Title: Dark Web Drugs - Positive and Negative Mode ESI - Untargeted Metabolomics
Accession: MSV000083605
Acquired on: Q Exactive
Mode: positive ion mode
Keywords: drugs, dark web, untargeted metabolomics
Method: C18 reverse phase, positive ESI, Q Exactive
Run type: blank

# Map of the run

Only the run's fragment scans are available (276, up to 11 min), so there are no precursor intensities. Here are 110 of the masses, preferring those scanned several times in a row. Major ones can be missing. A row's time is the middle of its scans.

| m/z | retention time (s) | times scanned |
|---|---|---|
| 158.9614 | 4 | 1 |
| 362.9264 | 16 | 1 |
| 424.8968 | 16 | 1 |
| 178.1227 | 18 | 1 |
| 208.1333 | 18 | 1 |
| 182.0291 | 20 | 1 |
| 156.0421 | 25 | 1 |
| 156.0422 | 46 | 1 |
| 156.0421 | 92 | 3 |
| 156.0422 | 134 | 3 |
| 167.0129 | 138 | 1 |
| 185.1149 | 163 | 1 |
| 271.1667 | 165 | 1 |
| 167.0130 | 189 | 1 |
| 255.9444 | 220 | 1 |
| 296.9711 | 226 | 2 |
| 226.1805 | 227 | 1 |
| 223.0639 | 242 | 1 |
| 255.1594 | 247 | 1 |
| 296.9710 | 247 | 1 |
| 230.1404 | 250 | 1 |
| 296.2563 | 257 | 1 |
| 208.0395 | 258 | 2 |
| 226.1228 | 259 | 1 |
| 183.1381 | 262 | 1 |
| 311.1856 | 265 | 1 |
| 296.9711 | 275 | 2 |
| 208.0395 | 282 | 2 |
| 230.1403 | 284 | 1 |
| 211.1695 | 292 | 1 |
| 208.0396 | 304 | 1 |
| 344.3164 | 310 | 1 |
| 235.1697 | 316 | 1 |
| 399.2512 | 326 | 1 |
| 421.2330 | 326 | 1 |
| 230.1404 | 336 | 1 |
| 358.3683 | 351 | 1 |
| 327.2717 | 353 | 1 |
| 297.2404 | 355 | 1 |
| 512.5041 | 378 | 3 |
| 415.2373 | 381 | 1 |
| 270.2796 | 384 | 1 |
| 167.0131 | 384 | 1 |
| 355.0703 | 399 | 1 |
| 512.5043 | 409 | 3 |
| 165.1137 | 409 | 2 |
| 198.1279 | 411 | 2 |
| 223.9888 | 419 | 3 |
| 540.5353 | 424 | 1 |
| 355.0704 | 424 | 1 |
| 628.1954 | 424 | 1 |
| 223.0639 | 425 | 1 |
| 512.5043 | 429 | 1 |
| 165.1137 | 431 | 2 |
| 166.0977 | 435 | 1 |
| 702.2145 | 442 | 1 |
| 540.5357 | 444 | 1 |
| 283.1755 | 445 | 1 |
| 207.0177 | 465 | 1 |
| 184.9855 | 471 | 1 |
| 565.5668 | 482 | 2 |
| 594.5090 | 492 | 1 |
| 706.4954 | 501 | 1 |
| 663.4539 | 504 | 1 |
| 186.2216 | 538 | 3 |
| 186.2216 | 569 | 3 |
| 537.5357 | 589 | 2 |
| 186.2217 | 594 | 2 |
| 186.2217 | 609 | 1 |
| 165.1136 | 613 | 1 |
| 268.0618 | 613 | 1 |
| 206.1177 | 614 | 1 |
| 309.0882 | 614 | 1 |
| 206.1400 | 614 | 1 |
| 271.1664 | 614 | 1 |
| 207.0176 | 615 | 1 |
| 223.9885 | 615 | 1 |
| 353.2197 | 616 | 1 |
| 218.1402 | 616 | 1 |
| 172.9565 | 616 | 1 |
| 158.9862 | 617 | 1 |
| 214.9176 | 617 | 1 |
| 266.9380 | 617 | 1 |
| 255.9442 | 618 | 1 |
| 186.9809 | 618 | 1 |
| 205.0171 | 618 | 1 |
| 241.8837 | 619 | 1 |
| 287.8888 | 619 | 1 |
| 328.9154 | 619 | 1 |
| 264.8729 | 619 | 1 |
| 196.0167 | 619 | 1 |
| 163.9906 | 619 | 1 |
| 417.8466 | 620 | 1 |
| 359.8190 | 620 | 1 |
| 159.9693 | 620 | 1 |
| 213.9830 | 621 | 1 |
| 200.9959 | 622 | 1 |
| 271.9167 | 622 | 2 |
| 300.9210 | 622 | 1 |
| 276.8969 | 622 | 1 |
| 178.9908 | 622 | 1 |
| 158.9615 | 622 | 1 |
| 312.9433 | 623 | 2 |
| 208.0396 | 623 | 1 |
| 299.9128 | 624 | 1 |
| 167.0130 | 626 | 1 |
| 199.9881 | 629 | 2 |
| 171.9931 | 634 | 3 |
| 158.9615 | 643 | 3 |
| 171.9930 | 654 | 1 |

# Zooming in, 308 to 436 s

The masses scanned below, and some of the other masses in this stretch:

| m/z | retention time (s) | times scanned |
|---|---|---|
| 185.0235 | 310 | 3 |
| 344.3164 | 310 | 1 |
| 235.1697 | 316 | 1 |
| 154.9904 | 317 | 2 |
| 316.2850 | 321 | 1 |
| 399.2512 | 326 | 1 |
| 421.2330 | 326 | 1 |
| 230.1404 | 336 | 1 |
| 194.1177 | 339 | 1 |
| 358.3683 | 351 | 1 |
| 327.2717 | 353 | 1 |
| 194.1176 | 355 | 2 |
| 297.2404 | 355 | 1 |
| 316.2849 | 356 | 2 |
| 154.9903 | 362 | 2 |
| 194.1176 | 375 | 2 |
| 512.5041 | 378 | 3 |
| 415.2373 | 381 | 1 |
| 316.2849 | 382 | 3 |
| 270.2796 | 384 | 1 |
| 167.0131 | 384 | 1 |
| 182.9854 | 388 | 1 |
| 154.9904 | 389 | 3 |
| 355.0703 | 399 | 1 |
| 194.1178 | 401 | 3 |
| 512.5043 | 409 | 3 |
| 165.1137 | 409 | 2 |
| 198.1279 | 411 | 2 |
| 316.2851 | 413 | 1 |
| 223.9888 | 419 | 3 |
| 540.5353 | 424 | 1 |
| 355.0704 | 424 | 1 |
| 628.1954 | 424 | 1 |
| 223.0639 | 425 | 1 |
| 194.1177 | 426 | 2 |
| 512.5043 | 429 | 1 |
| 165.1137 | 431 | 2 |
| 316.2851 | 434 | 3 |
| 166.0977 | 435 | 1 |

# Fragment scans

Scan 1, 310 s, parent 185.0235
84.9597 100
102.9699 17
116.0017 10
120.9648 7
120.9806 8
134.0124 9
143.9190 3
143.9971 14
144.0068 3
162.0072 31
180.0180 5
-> Reads as calcium adduct ion (CaC5H9N2O3+). (p = 0.93)

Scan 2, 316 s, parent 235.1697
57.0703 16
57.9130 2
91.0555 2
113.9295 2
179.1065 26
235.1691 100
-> Likely 3,5-Ditert-butyl-4-hydroxybenzaldehyde, CC(C)(C)c1cc(C=O)cc(C(C)(C)C)c1O (C15H22O2, [M+H]+). (p = 0.88).
Peak formulas, by exact mass: 57.0703 C4H9+ from *C(C)(C)C | 179.1065 C11H15O2+ from *c1cc(C=O)cc(C(C)(C)C)c1O | 235.1691 precursor
Structure candidates for C15H22O2 [M+H]+, most likely first: 3,5-Ditert-butyl-4-hydroxybenzaldehyde, CC(C)(C)c1cc(C=O)cc(C(C)(C)C)c1O 88% | 3,5-Di-tert-butylsalicylaldehyde, CC(C)(C)c1cc(C=O)c(O)c(C(C)(C)C)c1 6% | none of these 6%

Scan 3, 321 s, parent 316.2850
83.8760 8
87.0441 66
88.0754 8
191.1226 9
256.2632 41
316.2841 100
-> C18H38NO3+; most likely C18H37NO3 as [M+H]+. No structure assigned. (p = 0.72).
Peak formulas, by exact mass: 87.0441 C4H7O2+ | 88.0754 C4H10NO+ | 256.2632 C16H34NO+ (loss of C2H4O2) | 316.2841 precursor
Structure candidates for C18H37NO3 [M+H]+, most likely first: 2-[dodecyl(2-hydroxyethyl)amino]ethyl acetate, CCCCCCCCCCCCN(CCO)CCOC(C)=O 11% | none of these 89%

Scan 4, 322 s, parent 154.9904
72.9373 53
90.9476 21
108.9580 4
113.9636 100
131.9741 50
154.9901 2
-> Reads as inorganic or metal-containing ion. (p = 0.80)

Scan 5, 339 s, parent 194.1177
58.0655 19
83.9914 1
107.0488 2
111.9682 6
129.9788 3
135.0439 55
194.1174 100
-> Tentatively (4-carboxyphenyl)methyl-trimethylazanium, C[N+](C)(C)Cc1ccc(C(=O)O)cc1 (C11H16NO2, [M]+). (p = 0.58).
Peak formulas, by exact mass: 58.0655 C3H8N+ | 107.0488 C7H7O+ (loss of C4H9NO) | 135.0439 C8H7O2+ (loss of C3H9N) | 194.1174 precursor
Structure candidates for C11H16NO2 [M]+, most likely first: (4-carboxyphenyl)methyl-trimethylazanium, C[N+](C)(C)Cc1ccc(C(=O)O)cc1 58% | (3-carboxyphenyl)methyl-trimethylazanium, C[N+](C)(C)Cc1cccc(C(=O)O)c1 6% | none of these 36%

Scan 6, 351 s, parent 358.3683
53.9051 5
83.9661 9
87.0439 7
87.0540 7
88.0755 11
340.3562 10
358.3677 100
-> Composition C22H48NO2+; not identified further. (p = 1.00).
Peak formulas, by exact mass: 87.0439 C4H7O2+ | 88.0755 C4H10NO+ | 340.3562 C22H46NO+ (loss of H2O) | 358.3677 precursor
Structure candidates for C22H44O2 [M+NH4]+, most likely first: behenic-acid, CCCCCCCCCCCCCCCCCCCCCC(=O)O 21% | none of these 79%

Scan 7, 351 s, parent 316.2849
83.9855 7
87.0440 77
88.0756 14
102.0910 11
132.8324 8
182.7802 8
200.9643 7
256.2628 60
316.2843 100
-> C18H38NO3+; most likely C18H37NO3 as [M+H]+. No structure assigned. (p = 0.80).
Peak formulas, by exact mass: 87.0440 C4H7O2+ | 88.0756 C4H10NO+ | 102.0910 C5H12NO+ | 256.2628 C16H34NO+ (loss of C2H4O2) | 316.2843 precursor
Structure candidates for C18H37NO3 [M+H]+, most likely first: 2-[dodecyl(2-hydroxyethyl)amino]ethyl acetate, CCCCCCCCCCCCN(CCO)CCOC(C)=O 51% | none of these 49%

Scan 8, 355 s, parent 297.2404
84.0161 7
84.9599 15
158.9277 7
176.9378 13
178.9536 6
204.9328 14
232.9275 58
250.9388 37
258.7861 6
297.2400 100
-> Reads as inorganic or metal-containing ion. (p = 0.80)

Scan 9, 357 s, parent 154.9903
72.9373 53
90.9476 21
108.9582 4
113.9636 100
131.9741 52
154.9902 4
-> Reads as inorganic or metal-containing ion. (p = 0.80)

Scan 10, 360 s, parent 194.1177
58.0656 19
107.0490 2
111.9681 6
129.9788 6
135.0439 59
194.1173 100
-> Tentatively (4-carboxyphenyl)methyl-trimethylazanium, C[N+](C)(C)Cc1ccc(C(=O)O)cc1 (C11H16NO2, [M]+). (p = 0.58).
Peak formulas, by exact mass: 58.0656 C3H8N+ | 135.0439 C8H7O2+ (loss of C3H9N) | 194.1173 precursor
Structure candidates for C11H16NO2 [M]+, most likely first: (4-carboxyphenyl)methyl-trimethylazanium, C[N+](C)(C)Cc1ccc(C(=O)O)cc1 58% | (3-carboxyphenyl)methyl-trimethylazanium, C[N+](C)(C)Cc1cccc(C(=O)O)c1 6% | none of these 36%

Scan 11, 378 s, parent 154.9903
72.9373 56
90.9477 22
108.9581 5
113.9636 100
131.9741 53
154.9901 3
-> Reads as inorganic or metal-containing ion. (p = 0.80)

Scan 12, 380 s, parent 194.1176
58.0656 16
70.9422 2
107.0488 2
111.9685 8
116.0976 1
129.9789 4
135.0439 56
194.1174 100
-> Tentatively (4-carboxyphenyl)methyl-trimethylazanium, C[N+](C)(C)Cc1ccc(C(=O)O)cc1 (C11H16NO2, [M]+). (p = 0.58).
Peak formulas, by exact mass: 58.0656 C3H8N+ | 135.0439 C8H7O2+ (loss of C3H9N) | 194.1174 precursor
Structure candidates for C11H16NO2 [M]+, most likely first: (4-carboxyphenyl)methyl-trimethylazanium, C[N+](C)(C)Cc1ccc(C(=O)O)cc1 58% | (3-carboxyphenyl)methyl-trimethylazanium, C[N+](C)(C)Cc1cccc(C(=O)O)c1 6% | none of these 36%

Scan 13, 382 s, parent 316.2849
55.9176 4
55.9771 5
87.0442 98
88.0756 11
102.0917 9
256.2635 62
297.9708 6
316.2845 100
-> C18H38NO3+; most likely C18H37NO3 as [M+H]+. No structure assigned. (p = 0.81).
Peak formulas, by exact mass: 87.0442 C4H7O2+ | 88.0756 C4H10NO+ | 102.0917 C5H12NO+ | 256.2635 C16H34NO+ (loss of C2H4O2) | 316.2845 precursor
Structure candidates for C18H37NO3 [M+H]+, most likely first: 2-[dodecyl(2-hydroxyethyl)amino]ethyl acetate, CCCCCCCCCCCCN(CCO)CCOC(C)=O 51% | none of these 49%

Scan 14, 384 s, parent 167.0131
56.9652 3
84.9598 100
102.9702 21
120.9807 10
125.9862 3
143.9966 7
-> Reads as inorganic or metal-containing ion. (p = 0.80)

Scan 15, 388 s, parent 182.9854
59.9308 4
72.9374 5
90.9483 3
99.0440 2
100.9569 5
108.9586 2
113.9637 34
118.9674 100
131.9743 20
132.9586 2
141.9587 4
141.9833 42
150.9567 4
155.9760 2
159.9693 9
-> Reads as inorganic or metal-containing ion. (p = 0.80)

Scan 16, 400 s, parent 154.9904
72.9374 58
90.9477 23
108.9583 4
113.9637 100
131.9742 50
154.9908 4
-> Reads as inorganic or metal-containing ion. (p = 0.80)

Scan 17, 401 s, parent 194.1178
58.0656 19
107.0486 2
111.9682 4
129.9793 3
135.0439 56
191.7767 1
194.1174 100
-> Tentatively (4-carboxyphenyl)methyl-trimethylazanium, C[N+](C)(C)Cc1ccc(C(=O)O)cc1 (C11H16NO2, [M]+). (p = 0.58).
Peak formulas, by exact mass: 58.0656 C3H8N+ | 135.0439 C8H7O2+ (loss of C3H9N) | 194.1174 precursor
Structure candidates for C11H16NO2 [M]+, most likely first: (4-carboxyphenyl)methyl-trimethylazanium, C[N+](C)(C)Cc1ccc(C(=O)O)cc1 58% | (3-carboxyphenyl)methyl-trimethylazanium, C[N+](C)(C)Cc1cccc(C(=O)O)c1 6% | none of these 36%

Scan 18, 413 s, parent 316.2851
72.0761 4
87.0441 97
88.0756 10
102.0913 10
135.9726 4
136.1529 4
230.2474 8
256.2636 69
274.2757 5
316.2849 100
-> C18H38NO3+; most likely C18H37NO3 as [M+H]+. No structure assigned. (p = 0.81).
Peak formulas, by exact mass: 87.0441 C4H7O2+ | 88.0756 C4H10NO+ | 102.0913 C5H12NO+ | 230.2474 C14H32NO+ (loss of C4H6O2) | 256.2636 C16H34NO+ (loss of C2H4O2) | 316.2849 precursor
Structure candidates for C18H37NO3 [M+H]+, most likely first: 2-[dodecyl(2-hydroxyethyl)amino]ethyl acetate, CCCCCCCCCCCCN(CCO)CCOC(C)=O 52% | none of these 48%

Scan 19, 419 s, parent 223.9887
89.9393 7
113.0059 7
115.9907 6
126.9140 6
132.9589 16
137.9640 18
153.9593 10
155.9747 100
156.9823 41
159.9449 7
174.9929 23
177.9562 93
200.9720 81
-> Reads as inorganic or metal-containing ion. (p = 0.80)

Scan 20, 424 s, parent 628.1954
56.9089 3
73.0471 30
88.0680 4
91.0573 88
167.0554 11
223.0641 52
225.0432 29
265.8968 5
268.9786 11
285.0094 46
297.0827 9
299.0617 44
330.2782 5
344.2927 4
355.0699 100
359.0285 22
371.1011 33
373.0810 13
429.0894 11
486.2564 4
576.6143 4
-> Reads as siloxane background ion. (p = 0.95)

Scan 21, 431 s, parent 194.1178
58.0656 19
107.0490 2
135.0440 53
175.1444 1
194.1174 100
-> Tentatively (4-carboxyphenyl)methyl-trimethylazanium, C[N+](C)(C)Cc1ccc(C(=O)O)cc1 (C11H16NO2, [M]+). (p = 0.58).
Peak formulas, by exact mass: 58.0656 C3H8N+ | 107.0490 C7H7O+ (loss of C4H9NO) | 135.0440 C8H7O2+ (loss of C3H9N) | 194.1174 precursor
Structure candidates for C11H16NO2 [M]+, most likely first: (4-carboxyphenyl)methyl-trimethylazanium, C[N+](C)(C)Cc1ccc(C(=O)O)cc1 58% | (3-carboxyphenyl)methyl-trimethylazanium, C[N+](C)(C)Cc1cccc(C(=O)O)c1 6% | none of these 36%

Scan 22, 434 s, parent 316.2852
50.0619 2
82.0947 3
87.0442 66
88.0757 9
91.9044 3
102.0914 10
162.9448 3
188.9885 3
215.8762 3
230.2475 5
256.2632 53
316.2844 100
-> C18H38NO3+; most likely C18H37NO3 as [M+H]+. No structure assigned. (p = 0.81).
Peak formulas, by exact mass: 87.0442 C4H7O2+ | 88.0757 C4H10NO+ | 102.0914 C5H12NO+ | 230.2475 C14H32NO+ (loss of C4H6O2) | 256.2632 C16H34NO+ (loss of C2H4O2) | 316.2844 precursor
Structure candidates for C18H37NO3 [M+H]+, most likely first: 2-[dodecyl(2-hydroxyethyl)amino]ethyl acetate, CCCCCCCCCCCCN(CCO)CCOC(C)=O 51% | none of these 49%

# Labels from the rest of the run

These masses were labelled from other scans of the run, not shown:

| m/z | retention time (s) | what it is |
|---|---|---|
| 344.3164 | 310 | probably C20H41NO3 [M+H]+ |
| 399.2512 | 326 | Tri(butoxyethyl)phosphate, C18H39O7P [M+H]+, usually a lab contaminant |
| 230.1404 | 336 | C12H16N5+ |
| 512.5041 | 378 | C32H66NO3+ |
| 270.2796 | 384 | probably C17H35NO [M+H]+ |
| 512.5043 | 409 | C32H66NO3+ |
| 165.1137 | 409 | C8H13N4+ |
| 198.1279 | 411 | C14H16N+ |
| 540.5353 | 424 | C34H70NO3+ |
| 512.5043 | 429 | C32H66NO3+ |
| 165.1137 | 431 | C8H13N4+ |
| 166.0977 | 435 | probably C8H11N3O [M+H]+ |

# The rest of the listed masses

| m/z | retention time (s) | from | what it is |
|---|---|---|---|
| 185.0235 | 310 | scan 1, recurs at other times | probably a calcium adduct ion (perhaps background, or a peak's tail) |
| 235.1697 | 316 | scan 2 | likely 3,5-Ditert-butyl-4-hydroxybenzaldehyde, C15H22O2 [M+H]+, usually a lab contaminant |
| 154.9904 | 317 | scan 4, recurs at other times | probably an inorganic or metal-containing ion (perhaps background, or a peak's tail) |
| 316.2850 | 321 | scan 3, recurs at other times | probably C18H37NO3 [M+H]+ (perhaps background, or a peak's tail) |
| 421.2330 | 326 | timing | probably [M+Na]+ of the molecule that gives 399.2512 (Tri(butoxyethyl)phosphate), usually a lab contaminant |
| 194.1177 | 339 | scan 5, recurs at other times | tentatively (4-carboxyphenyl)methyl-trimethylazanium, C11H16NO2 [M]+, usually a lab contaminant (perhaps background, or a peak's tail) |
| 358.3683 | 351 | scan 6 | C22H48NO2+ |
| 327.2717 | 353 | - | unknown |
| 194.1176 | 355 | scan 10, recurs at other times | tentatively (4-carboxyphenyl)methyl-trimethylazanium, C11H16NO2 [M]+, usually a lab contaminant (perhaps background, or a peak's tail) |
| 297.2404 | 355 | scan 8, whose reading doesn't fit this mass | unknown |
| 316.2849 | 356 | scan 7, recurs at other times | probably C18H37NO3 [M+H]+ (perhaps background, or a peak's tail) |
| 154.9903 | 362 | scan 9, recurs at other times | probably an inorganic or metal-containing ion (perhaps background, or a peak's tail) |
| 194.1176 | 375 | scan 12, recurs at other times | tentatively (4-carboxyphenyl)methyl-trimethylazanium, C11H16NO2 [M]+, usually a lab contaminant (perhaps background, or a peak's tail) |
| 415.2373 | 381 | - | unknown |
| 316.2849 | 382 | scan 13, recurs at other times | probably C18H37NO3 [M+H]+ (perhaps background, or a peak's tail) |
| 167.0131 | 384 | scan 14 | probably an inorganic or metal-containing ion |
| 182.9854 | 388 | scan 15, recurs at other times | probably an inorganic or metal-containing ion (perhaps background, or a peak's tail) |
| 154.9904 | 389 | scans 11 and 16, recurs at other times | probably an inorganic or metal-containing ion (perhaps background, or a peak's tail) |
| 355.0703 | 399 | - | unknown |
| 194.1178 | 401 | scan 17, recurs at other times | tentatively (4-carboxyphenyl)methyl-trimethylazanium, C11H16NO2 [M]+, usually a lab contaminant (perhaps background, or a peak's tail) |
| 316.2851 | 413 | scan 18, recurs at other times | probably C18H37NO3 [M+H]+ (perhaps background, or a peak's tail) |
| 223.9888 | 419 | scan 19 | probably an inorganic or metal-containing ion |
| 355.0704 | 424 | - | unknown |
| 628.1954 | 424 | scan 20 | probably a siloxane background ion |
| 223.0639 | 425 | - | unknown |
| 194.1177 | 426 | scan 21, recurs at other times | tentatively (4-carboxyphenyl)methyl-trimethylazanium, C11H16NO2 [M]+, usually a lab contaminant (perhaps background, or a peak's tail) |
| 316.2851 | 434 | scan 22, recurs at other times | probably C18H37NO3 [M+H]+ (perhaps background, or a peak's tail) |

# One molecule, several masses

- At 326 s, 2 masses probably come from one molecule, Tri(butoxyethyl)phosphate (C18H39O7P), usually a lab contaminant: 399.2512 [M+H]+ and 421.2330 [M+Na]+.